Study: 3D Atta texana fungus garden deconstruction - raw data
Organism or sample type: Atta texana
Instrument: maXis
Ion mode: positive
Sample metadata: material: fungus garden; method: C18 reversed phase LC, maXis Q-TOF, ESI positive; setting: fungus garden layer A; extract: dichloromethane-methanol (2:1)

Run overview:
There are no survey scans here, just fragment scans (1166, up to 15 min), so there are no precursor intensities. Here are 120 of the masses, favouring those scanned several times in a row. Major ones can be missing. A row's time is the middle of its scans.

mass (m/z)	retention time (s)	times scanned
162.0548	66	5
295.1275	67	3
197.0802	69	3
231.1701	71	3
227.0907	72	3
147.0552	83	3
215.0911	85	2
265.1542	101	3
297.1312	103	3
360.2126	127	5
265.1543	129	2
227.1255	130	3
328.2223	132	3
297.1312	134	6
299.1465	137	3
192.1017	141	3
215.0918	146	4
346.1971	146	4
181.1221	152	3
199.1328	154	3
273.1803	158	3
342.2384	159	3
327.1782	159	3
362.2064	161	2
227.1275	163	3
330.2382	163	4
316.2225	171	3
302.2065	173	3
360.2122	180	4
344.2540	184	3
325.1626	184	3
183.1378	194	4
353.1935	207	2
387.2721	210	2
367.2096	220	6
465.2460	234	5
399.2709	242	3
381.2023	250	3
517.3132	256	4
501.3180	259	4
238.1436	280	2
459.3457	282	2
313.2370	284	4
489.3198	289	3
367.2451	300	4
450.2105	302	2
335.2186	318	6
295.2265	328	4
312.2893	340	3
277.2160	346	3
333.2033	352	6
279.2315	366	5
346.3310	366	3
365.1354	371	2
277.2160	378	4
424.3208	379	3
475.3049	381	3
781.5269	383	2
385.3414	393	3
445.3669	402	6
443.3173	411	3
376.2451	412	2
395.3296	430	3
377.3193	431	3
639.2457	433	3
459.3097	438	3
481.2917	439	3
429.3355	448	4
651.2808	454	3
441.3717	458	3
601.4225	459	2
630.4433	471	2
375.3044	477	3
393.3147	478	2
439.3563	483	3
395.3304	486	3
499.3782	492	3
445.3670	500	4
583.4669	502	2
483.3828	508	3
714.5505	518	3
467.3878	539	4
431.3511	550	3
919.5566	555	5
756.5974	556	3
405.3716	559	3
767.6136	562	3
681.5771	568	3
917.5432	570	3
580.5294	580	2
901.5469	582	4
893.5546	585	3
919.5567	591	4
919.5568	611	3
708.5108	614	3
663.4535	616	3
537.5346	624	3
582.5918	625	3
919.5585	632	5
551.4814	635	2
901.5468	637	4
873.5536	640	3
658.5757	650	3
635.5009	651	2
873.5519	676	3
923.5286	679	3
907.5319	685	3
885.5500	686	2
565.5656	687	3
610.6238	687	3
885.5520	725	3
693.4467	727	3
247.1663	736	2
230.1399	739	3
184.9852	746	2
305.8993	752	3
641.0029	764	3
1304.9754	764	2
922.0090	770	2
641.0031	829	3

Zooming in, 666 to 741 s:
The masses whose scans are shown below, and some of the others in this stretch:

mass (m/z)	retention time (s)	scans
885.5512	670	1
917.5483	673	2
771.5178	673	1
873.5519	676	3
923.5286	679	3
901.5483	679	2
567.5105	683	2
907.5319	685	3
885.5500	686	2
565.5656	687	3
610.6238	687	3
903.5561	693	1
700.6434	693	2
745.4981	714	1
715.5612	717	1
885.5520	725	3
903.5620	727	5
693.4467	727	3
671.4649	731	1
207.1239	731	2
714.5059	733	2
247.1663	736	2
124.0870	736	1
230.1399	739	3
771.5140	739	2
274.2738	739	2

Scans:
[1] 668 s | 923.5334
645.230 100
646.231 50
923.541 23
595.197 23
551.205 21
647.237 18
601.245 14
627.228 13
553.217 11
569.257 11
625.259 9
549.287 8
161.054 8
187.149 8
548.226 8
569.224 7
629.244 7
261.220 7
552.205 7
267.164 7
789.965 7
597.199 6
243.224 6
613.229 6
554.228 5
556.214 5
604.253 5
Tentative composition C55H72N4NaO7+. This scan alone may not settle the call.
Peak formulas, by exact mass: 645.230: C35H34N4NaO7+; 613.229: C36H34N2NaO6+; 595.197: C34H28N4NaO5+; 569.257: C38H35NO4+•; 569.224: C31H34N2NaO7+; 556.214: C36H30NO5+; 553.217: C32H34NaO7+; 261.220: C18H29O+; 187.149: C14H19+; 161.054: C3H10N2NaO4+

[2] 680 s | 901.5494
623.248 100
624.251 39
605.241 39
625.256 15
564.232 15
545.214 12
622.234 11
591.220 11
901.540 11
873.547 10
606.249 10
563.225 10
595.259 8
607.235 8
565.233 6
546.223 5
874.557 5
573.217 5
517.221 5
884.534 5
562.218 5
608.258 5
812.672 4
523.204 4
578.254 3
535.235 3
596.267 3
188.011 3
[M+H]+ of C55H72N4O7; a weak lead is C=CC1=C(C)C2=NC1=CC1=NC(=C(CC)C1=CO)C=c1[nH]c3c(c1C)C(=O)C(O)(C(=O)OC)C=3C1=NC(=C2)C(C)C1CCC(=O)OCC=C(C)CCCC(C)CCCC(C)CCCC(C)C or something close to it.
Peak formulas, by exact mass: 901.540: C55H73N4O7+ (precursor); 623.248: C35H35N4O7+; 606.249: C37H36NO7+; 605.241: C35H33N4O6+; 546.223: C30H32N3O7+; 545.214: C30H31N3O7+•

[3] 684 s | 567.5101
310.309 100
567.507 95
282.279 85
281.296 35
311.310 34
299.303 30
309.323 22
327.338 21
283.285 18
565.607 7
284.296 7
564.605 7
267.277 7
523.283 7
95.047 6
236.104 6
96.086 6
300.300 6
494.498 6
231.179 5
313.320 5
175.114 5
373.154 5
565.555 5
Candidate ion formulas, none certain: C34H67N2O4+, score 0.29. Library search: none.

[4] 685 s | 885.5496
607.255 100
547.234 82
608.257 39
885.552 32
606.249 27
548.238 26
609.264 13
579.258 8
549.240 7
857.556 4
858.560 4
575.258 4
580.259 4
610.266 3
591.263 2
Ion C55H73N4O6+, likely [M+H]+ of C55H72N4O6; structure open. Class: Tetrapyrroles and derivatives.
Peak formulas, by exact mass: 885.552: C55H73N4O6+ (precursor); 857.556: C54H73N4O5+ loss of CO; 607.255: C35H35N4O6+; 606.249: C35H34N4O6+•; 579.258: C34H35N4O5+; 547.234: C33H31N4O4+

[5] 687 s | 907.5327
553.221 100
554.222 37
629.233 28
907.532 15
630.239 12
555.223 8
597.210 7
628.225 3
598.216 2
Elutes with scan 4, and together they fit one molecule, C55H72N4O6, as [M+H]+ there and [M+Na]+ here. The ion is then C55H72N4NaO6+.
Peak formulas, by exact mass: 907.532: C55H72N4NaO6+ (precursor); 597.210: C34H30N4NaO5+
Structure candidates for C55H72N4O6 [M+Na]+, most likely first: Pheophytin-b, C=Cc1c(C)c2cc3nc(c4c5[nH]c(cc6nc(cc1[nH]2)C(C=O)=C6CC)c(C)c5C(=O)C4C(=O)OC)C(CCC(=O)OCC=C(C)CCCC(C)CCCC(C)CCCC(C)C)C3C, p=0.13; other, p=0.87

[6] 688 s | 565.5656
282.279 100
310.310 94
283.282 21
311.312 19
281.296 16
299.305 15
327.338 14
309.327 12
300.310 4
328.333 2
[M+H]+ of C36H72N2O2; probably N-[2-(hexadecanoylamino)ethyl]octadecanamide, CCCCCCCCCCCCCCCCCC(=O)NCCNC(=O)CCCCCCCCCCCCCCC or a near isomer.
Peak formulas, by exact mass: 327.338: C20H43N2O+; 310.310: C20H40NO+; 309.327: C20H41N2+; 299.305: C18H39N2O+; 282.279: C18H36NO+; 281.296: C18H37N2+

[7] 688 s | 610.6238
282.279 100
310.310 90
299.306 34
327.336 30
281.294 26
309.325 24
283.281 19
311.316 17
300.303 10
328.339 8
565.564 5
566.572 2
Candidate ion formulas, none certain: C38H80N3O2+, score 0.45. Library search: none.

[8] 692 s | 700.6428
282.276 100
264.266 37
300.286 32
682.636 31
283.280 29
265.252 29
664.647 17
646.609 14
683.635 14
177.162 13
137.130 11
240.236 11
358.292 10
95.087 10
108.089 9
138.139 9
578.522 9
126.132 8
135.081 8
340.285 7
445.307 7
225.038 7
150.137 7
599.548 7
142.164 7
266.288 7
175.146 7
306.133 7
Composition C42H86NO6+; not identified further.

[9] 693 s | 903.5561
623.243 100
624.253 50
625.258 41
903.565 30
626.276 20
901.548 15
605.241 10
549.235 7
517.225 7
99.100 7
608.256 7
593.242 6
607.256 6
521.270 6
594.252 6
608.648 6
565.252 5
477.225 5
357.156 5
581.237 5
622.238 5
Tentative composition C55H75N4O7+. This scan alone may not settle the call. Much of the strong signal is not assigned to this ion.

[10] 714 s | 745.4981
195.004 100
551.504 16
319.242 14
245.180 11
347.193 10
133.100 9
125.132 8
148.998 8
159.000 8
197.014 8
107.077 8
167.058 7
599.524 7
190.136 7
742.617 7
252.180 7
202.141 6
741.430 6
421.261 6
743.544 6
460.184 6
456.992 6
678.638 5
Ion C38H75NaO10P+, likely [M+Na]+ of C38H75O10P; structure open.
Peak formulas, by exact mass: 599.524: C36H71O6+ loss of C2H4NaO4P; 551.504: C35H67O4+ loss of C3H8NaO6P; 319.242: C24H31+; 148.998: C2H7NaO4P+; 125.132: C9H17+

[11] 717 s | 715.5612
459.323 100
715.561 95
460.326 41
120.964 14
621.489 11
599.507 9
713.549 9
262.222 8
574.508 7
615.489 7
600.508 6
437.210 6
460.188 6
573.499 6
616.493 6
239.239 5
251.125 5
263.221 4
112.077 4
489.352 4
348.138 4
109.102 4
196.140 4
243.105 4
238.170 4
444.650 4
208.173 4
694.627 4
Tentative composition C46H76NaO4+. This ion alone may not settle the call.
Peak formulas, by exact mass: 715.561: C46H76NaO4+ (precursor); 621.489: C41H65O4+ loss of C5H11Na; 573.499: C39H66NaO+ loss of C7H10O3; 459.323: C30H44NaO2+; 263.221: C14H31O4+; 251.125: C12H20NaO4+

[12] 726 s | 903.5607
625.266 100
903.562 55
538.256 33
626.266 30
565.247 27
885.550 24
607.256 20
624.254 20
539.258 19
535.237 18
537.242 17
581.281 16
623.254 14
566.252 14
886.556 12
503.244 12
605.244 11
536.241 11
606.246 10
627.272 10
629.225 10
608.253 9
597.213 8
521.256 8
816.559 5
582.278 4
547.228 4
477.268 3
Ion C55H75N4O7+, likely [M+H]+ of C55H74N4O7; structure open. This scan alone may not settle the call.
Peak formulas, by exact mass: 886.556: C55H74N4O6+•; 885.550: C55H73N4O6+ loss of H2O; 816.559: C54H74NO5+ loss of CHN3O2; 625.266: C35H37N4O7+; 624.254: C35H36N4O7+•; 607.256: C35H35N4O6+; 606.246: C37H36NO7+; 566.252: C35H36NO6+; 565.247: C33H33N4O5+; 539.258: C38H35O3+; 535.237: C34H33NO5+•
Structure candidates for C55H74N4O7 [M+H]+, most likely first: C=Cc1c(C)c2cc3nc(c4c5nc(cc6[nH]c(cc1[nH]2)c(C)c6CC)C(C)=C5C(=O)OC4(O)C(=O)OC)C(CCC(=O)OCC=C(C)CCCC(C)CCCC(C)CCCC(C)C)C3C, p=0.38; other, p=0.62

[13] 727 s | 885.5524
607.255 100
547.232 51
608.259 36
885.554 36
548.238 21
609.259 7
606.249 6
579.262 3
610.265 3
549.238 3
Ion C55H73N4O6+, likely [M+H]+ of C55H72N4O6; structure open.
Peak formulas, by exact mass: 885.554: C55H73N4O6+ (precursor); 607.255: C35H35N4O6+; 547.232: C33H31N4O4+

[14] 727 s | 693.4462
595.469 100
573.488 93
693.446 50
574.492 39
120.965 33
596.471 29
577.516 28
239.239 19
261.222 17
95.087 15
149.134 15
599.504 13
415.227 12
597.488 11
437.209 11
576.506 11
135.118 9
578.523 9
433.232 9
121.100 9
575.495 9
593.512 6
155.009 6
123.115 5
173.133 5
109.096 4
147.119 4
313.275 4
Composition C37H67NaO8P+; not identified further. This scan alone may not settle the call.

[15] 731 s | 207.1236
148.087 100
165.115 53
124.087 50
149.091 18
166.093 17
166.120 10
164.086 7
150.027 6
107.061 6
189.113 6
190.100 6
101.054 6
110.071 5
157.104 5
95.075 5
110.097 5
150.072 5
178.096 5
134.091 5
Ion C10H15N4O+, likely [M+H]+ of C10H14N4O; structure open. This scan alone may not settle the call.
Peak formulas, by exact mass: 189.113: C10H13N4+ loss of H2O; 148.087: C8H10N3+ loss of C2H5NO; 124.087: C6H10N3+ loss of C4H5NO; 110.097: C7H12N+ loss of C3H3N3O; 110.071: C5H8N3+ loss of C5H7NO

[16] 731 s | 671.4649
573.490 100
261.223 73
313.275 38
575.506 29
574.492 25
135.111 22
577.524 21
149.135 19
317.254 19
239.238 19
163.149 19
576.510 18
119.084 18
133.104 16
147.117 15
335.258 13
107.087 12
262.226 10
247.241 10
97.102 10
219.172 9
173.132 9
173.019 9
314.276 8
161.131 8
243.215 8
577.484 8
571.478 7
Composition C37H68O8P+; not identified further.

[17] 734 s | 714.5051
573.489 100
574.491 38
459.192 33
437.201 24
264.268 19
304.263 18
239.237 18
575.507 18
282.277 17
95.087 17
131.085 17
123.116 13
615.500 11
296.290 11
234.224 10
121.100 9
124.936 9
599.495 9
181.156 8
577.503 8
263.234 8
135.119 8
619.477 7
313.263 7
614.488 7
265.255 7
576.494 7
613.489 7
Composition C39H73NO8P+; not identified further.
Peak formulas, by exact mass: 615.500: C39H67O5+; 614.488: C35H69NO5P+ loss of C4H4O3; 573.489: C37H65O4+ loss of C2H8NO4P; 304.263: C20H34NO+; 264.268: C18H34N+; 239.237: C16H31O+; 131.085: C10H11+; 123.116: C9H15+

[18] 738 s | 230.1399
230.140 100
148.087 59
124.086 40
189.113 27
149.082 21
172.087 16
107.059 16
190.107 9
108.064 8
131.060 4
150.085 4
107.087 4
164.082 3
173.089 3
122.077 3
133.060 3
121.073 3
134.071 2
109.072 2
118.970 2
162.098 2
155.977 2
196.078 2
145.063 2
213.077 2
Composition C12H16N5+; not identified further. Class: Diazines.
Peak formulas, by exact mass: 230.140: C12H16N5+ (precursor); 189.113: C10H13N4+ loss of C2H3N; 172.087: C10H10N3+ loss of C2H6N2; 149.082: C7H9N4+ loss of C5H7N; 148.087: C8H10N3+ loss of C4H6N2; 134.071: C7H8N3+ loss of C5H8N2; 131.060: C8H7N2+ loss of C4H9N3; 124.086: C6H10N3+ loss of C6H6N2

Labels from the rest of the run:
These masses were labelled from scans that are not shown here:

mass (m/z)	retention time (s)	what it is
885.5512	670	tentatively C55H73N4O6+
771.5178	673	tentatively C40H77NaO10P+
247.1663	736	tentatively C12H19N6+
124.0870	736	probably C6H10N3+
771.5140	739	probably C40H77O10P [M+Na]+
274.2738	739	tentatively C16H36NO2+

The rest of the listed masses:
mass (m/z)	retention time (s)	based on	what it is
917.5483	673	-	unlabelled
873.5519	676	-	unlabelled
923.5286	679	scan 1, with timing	probably [M+Na]+ of the molecule that gives 901.5483 (C55H72N4O7)
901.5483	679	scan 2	tentatively C=CC1=C(C)C2=NC1=CC1=NC(=C(CC)C1=CO)C=c1[nH]c3c(c1C)C(=O)C(O)(C(=O)OC)C=3C1=NC(=C2)C(C)C1CCC(=O)OCC=C(C)CCCC(C)CCCC(C)CCCC(C)C or an isomer, C55H72N4O7 [M+H]+
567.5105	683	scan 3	unlabelled
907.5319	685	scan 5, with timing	probably [M+Na]+ of the molecule that gives 885.5500 (C55H72N4O6)
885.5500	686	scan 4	probably C55H72N4O6 [M+H]+
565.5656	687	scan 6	likely N-[2-(hexadecanoylamino)ethyl]octadecanamide or an isomer, C36H72N2O2 [M+H]+, usually a lab contaminant
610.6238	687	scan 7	unlabelled
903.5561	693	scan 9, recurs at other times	tentatively C55H75N4O7+ (the spectrum may be mixed) (perhaps background, or a peak's tail)
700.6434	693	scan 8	probably C42H86NO6+
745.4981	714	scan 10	probably C38H75O10P [M+Na]+
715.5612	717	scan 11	tentatively C46H76NaO4+
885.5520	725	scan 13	probably C55H72N4O6 [M+H]+
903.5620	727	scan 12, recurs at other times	probably C55H74N4O7 [M+H]+ (perhaps background, or a peak's tail)
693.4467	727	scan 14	probably C37H67NaO8P+
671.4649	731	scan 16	probably C37H68O8P+
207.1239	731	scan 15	probably C10H14N4O [M+H]+
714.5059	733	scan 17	C39H73NO8P+
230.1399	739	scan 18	C12H16N5+

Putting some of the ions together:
- At 679 s, 2 masses probably come from one molecule, tentatively C=CC1=C(C)C2=NC1=CC1=NC(=C(CC)C1=CO)C=c1[nH]c3c(c1C)C(=O)C(O)(C(=O)OC)C=3C1=NC(=C2)C(C)C1CCC(=O)OCC=C(C)CCCC(C)CCCC(C)CCCC(C)C or an isomer (C55H72N4O7): 901.5483 [M+H]+ and 923.5286 [M+Na]+.
- At 686 s, 2 masses probably come from one molecule, C55H72N4O6: 885.5500 [M+H]+ and 907.5319 [M+Na]+.